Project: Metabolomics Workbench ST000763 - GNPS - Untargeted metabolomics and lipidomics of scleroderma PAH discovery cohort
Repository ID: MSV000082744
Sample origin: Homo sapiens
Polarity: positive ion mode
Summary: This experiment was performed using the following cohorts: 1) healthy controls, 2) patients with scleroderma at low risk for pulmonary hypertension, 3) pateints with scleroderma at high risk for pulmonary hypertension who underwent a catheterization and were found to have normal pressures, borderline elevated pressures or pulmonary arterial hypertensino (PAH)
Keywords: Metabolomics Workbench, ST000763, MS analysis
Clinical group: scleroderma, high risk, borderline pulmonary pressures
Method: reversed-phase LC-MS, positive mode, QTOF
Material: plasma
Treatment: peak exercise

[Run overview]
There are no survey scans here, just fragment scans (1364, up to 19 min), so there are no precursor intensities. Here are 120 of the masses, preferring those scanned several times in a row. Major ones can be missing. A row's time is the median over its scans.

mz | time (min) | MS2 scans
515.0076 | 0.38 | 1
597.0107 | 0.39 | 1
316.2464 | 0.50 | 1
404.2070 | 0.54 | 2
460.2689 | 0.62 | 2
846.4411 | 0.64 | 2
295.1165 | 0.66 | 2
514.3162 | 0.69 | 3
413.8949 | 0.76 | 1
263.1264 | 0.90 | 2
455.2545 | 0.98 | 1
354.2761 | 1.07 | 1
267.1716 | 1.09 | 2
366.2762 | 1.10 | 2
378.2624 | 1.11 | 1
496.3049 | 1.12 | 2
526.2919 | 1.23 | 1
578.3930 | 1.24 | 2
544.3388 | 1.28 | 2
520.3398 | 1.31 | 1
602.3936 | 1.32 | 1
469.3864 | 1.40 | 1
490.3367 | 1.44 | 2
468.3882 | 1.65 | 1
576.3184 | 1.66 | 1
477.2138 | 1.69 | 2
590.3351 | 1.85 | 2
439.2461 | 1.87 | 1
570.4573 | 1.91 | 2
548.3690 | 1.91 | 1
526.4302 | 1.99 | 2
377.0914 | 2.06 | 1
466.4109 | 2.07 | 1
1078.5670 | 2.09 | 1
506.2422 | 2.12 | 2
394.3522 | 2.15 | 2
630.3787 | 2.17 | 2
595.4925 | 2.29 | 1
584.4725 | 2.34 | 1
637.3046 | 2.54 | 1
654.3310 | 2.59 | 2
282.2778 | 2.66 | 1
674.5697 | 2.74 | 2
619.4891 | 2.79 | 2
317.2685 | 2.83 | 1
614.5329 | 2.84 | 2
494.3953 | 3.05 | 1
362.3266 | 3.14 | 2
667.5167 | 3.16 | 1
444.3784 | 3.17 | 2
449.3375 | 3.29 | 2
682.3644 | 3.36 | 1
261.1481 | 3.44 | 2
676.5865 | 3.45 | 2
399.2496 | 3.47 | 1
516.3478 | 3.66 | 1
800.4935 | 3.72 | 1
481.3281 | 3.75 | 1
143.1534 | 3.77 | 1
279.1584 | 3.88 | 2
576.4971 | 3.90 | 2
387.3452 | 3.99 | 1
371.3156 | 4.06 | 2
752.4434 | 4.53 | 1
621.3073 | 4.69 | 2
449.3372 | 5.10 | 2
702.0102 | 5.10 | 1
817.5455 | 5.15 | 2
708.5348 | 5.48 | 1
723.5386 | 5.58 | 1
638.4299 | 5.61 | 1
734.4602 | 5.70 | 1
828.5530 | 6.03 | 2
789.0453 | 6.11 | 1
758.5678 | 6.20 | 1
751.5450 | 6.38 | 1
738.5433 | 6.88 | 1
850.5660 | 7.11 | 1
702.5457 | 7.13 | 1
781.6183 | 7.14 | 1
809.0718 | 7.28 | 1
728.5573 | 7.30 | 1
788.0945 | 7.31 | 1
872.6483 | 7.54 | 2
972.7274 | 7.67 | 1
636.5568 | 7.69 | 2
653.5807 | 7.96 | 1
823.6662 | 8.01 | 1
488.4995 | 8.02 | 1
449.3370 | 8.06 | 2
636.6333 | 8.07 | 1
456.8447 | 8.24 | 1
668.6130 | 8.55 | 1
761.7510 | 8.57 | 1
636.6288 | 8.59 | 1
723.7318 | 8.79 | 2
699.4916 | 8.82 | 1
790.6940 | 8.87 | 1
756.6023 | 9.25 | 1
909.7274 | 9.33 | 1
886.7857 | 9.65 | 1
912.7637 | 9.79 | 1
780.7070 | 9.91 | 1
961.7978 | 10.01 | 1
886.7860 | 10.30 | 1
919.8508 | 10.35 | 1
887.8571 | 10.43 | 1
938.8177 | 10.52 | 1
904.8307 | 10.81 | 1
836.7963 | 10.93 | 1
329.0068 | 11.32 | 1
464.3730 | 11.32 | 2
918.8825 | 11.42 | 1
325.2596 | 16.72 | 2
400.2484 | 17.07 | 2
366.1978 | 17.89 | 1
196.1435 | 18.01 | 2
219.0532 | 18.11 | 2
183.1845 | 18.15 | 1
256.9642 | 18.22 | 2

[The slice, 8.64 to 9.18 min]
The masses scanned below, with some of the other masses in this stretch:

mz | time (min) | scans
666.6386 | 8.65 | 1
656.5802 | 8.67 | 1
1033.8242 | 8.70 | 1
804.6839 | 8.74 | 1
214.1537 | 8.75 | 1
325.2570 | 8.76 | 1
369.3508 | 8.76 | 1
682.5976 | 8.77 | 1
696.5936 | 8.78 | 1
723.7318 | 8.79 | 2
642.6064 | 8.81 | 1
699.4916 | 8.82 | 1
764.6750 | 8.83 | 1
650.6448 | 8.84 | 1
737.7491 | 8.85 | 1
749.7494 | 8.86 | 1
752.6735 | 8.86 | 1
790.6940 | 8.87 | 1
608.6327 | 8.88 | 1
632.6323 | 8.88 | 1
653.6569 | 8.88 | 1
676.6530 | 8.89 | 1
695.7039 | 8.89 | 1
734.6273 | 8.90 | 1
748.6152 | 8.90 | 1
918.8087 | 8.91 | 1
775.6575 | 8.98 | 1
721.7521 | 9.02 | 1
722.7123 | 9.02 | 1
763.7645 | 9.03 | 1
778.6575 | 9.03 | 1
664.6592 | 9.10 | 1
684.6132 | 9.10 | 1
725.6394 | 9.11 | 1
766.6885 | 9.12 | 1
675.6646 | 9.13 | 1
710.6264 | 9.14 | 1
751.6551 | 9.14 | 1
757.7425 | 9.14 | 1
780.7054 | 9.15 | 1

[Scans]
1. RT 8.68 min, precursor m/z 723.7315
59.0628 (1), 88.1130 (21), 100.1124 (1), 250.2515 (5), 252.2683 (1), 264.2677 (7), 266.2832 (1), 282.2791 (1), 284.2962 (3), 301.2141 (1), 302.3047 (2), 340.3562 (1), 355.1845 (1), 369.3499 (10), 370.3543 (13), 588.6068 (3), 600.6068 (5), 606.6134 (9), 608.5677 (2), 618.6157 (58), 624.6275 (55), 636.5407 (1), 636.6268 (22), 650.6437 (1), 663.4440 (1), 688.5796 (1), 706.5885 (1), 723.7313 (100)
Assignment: Small ions: 88.1130 C5H14N+. Formula candidates: C46H95N2O3+ 0.36.

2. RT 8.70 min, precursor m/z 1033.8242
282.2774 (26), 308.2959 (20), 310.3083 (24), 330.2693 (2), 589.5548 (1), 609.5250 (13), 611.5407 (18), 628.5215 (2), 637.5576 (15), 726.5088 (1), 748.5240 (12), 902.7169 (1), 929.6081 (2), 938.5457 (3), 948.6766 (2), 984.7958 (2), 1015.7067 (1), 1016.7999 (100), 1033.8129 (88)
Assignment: Losses from the precursor: NH3 to 1016.7999. Fragment formulas: 1016.7999 C61H111NO8P+, 308.2959 C20H38NO+. Tentative composition C61H114N2O8P+. (p = 0.65).
Possible structures for C61H110NO8P [M+NH4]+ (probability):
- CCC=CCC=CCC=CCC=CCC=CCCCCCCCCCCCCCCCCCCCCCC(=O)OCC(O)COP(=O)(O)OCCNC(=O)CCCCCCCCCC=CCCCCCC (14%)
- CCCCC=CCCCCCCCCCCCCOCC(COP(=O)(O)OCCNC(=O)CCCCCCCCCC=CCCCCCC)OC(=O)CCCC=CCC=CCC=CCC=CCCCCC (12%)
- not listed (74%)

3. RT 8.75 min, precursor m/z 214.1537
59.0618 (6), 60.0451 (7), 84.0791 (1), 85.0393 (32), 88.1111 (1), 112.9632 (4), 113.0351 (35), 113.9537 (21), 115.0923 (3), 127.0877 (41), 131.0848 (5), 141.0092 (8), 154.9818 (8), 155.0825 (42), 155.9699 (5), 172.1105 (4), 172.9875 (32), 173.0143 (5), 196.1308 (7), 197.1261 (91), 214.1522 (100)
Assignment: Small ions: 85.0393 C3H5N2O+, 60.0451 C2H6NO+.

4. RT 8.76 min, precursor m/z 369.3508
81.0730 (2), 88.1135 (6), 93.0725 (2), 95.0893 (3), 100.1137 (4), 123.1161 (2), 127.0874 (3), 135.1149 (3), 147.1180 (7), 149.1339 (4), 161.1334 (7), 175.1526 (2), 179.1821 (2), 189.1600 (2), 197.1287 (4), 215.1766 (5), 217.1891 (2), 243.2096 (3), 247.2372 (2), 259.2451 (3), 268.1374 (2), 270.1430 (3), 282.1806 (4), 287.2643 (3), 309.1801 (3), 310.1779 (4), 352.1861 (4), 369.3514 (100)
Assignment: Fragments: 161.1334 C12H17+, 147.1180 C11H15+, 123.1161 C9H15+. The ion is C27H45+.

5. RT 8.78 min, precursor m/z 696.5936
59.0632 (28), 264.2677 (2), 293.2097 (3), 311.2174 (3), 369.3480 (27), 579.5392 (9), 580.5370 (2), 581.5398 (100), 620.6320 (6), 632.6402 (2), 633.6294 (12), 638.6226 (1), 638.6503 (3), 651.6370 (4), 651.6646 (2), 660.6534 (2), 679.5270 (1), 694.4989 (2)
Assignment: The ion is C45H78NO4+. This scan alone may not settle the call. (p = 0.92)

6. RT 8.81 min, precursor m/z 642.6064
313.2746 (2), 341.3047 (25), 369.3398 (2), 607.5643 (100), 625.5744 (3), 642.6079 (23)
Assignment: Assigned product ions: 607.5643 C39H75O4+, 341.3047 C21H41O3+. Tentative composition C39H80NO5+.

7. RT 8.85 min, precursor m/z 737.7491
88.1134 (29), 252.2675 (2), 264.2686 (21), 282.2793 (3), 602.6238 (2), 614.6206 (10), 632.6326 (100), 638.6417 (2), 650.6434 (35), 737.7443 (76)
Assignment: Formula candidates: C47H97N2O3+ 0.15.

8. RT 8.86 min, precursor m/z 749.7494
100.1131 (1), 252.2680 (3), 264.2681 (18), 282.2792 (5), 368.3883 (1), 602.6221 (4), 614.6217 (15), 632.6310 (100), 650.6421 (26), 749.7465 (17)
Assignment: Assigned ions: 650.6421 C42H84NO3+, 282.2792 C18H36NO+, 264.2681 C18H34N+. The ion is C48H97N2O3+.

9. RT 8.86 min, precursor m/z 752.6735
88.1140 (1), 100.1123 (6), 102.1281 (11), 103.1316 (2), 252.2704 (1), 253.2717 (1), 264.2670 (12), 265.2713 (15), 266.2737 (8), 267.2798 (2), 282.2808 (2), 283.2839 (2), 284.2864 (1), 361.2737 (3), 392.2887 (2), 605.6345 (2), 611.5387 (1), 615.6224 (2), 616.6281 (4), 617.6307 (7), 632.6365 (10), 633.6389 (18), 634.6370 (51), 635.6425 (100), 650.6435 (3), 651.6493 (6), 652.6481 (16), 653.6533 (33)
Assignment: Tentative composition C46H90NO6+. This scan alone may not settle the call.

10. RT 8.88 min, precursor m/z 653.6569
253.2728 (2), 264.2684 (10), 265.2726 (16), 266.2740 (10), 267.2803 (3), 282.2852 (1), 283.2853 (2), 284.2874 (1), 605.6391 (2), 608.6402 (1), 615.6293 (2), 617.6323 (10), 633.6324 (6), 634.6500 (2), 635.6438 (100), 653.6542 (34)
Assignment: Formula candidates: C41H85N2O3+ 0.83. Top candidate: [M+H]+ of C41H84N2O3. Under C41H85N2O3+: fragment formulas: 635.6438 C41H83N2O2+, 617.6323 C41H81N2O+, 264.2684 C18H34N+.

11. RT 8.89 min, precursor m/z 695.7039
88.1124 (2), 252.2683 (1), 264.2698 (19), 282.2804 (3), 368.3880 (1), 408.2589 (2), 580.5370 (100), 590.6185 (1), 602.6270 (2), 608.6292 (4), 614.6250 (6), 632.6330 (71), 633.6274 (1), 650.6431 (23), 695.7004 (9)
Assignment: Peaks explained: 650.6431 C42H84NO3+, 632.6330 C42H82NO2+, 264.2698 C18H34N+. Tentative composition C44H91N2O3+. (p = 0.69)

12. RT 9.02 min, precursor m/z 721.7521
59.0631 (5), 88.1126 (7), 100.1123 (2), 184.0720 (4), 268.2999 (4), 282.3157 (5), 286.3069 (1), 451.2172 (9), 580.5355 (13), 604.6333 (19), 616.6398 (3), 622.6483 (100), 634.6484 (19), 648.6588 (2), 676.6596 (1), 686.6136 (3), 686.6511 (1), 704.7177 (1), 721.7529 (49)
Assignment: Small ions: 88.1126 C5H14N+. Formula candidates: C47H97N2O2+ 0.27.

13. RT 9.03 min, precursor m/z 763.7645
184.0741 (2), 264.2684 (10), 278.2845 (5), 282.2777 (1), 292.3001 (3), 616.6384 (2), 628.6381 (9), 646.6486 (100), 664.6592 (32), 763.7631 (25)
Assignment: Assigned product ions: 664.6592 C43H86NO3+, 646.6486 C43H84NO2+. Ion C49H99N2O3+, likely [M+NH4]+ of C49H95NO3; structure open. (p = 0.75)

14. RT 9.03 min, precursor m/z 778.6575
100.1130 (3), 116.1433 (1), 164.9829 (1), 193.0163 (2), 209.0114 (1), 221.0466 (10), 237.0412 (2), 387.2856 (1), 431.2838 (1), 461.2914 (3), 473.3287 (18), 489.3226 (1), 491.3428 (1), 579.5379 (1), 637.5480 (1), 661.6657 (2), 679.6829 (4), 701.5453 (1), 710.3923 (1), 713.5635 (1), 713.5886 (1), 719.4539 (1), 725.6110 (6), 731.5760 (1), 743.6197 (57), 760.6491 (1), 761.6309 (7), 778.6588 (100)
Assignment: Losses from the precursor: NH3 to 761.6309, H2O + NH3 to 743.6197. Small ions: 100.1130 C6H14N+.

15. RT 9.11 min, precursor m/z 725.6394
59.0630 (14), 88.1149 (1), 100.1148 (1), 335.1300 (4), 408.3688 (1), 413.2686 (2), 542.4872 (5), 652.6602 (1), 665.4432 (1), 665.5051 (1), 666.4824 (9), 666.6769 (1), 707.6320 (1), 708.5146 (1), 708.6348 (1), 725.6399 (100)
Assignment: The ion is C43H85N2O6+. This ion alone may not settle the call.

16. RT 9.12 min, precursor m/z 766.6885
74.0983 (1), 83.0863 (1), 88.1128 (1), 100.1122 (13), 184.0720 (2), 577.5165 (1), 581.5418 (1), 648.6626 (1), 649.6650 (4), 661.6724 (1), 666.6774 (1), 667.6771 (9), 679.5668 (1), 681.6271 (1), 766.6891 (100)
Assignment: Small ions: 100.1122 C6H14N+, 83.0863 C6H11+.

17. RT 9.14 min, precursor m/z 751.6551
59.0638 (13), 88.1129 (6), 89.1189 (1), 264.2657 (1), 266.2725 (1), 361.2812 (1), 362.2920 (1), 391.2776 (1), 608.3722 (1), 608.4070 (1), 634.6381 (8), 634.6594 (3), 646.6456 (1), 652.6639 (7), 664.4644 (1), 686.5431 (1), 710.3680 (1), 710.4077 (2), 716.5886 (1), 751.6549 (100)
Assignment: The ion is C45H87N2O6+. This ion alone may not settle the call. (p = 0.92)

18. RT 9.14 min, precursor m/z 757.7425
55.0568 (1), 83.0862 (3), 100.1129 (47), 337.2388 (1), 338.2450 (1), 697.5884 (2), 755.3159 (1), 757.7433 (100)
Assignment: Small ions: 100.1129 C6H14N+, 83.0862 C6H11+. Formula candidates: C46H97N2O5+ 0.08.

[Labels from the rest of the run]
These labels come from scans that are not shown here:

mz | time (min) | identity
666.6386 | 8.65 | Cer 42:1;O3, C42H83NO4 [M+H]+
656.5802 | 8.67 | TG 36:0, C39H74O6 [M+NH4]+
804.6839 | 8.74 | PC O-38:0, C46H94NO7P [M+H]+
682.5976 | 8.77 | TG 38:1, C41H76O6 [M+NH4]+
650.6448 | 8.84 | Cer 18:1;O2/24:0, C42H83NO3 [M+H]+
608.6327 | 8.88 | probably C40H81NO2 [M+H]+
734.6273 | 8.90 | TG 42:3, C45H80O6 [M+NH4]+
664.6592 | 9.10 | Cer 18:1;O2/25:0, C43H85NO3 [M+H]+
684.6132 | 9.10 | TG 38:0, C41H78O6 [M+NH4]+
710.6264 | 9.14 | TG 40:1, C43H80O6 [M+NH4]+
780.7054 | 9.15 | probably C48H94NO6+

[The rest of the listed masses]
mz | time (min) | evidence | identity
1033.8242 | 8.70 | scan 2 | tentatively C61H114N2O8P+
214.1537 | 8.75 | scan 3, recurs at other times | unassigned (perhaps background, or a peak's tail)
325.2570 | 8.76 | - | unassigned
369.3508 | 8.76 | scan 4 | probably C27H45+
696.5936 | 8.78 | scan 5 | probably C45H78NO4+
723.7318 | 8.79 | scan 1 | unassigned
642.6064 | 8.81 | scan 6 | tentatively C39H80NO5+
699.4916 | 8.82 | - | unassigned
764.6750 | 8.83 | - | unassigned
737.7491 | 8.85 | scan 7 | unassigned
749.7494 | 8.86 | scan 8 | probably C48H97N2O3+
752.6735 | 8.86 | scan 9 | tentatively C46H90NO6+
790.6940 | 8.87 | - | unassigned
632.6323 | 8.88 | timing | probably [M+H-H2O]+ of the molecule that gives 650.6448 (Cer 18:1;O2/24:0)
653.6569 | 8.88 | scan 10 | unassigned
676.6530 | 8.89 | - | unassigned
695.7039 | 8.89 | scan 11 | tentatively C44H91N2O3+
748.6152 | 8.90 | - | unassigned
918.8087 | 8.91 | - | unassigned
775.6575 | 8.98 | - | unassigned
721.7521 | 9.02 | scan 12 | unassigned
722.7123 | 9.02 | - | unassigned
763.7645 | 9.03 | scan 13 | probably C49H95NO3 [M+NH4]+
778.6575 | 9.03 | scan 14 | unassigned
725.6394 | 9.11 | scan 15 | probably C43H85N2O6+
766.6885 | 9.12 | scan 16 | unassigned
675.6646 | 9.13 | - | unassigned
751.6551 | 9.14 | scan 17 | probably C45H87N2O6+
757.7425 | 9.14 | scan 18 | unassigned

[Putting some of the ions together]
- At 8.84 min, 2 masses probably come from one molecule, Cer 18:1;O2/24:0 (C42H83NO3): 650.6448 [M+H]+ and 632.6323 [M+H-H2O]+.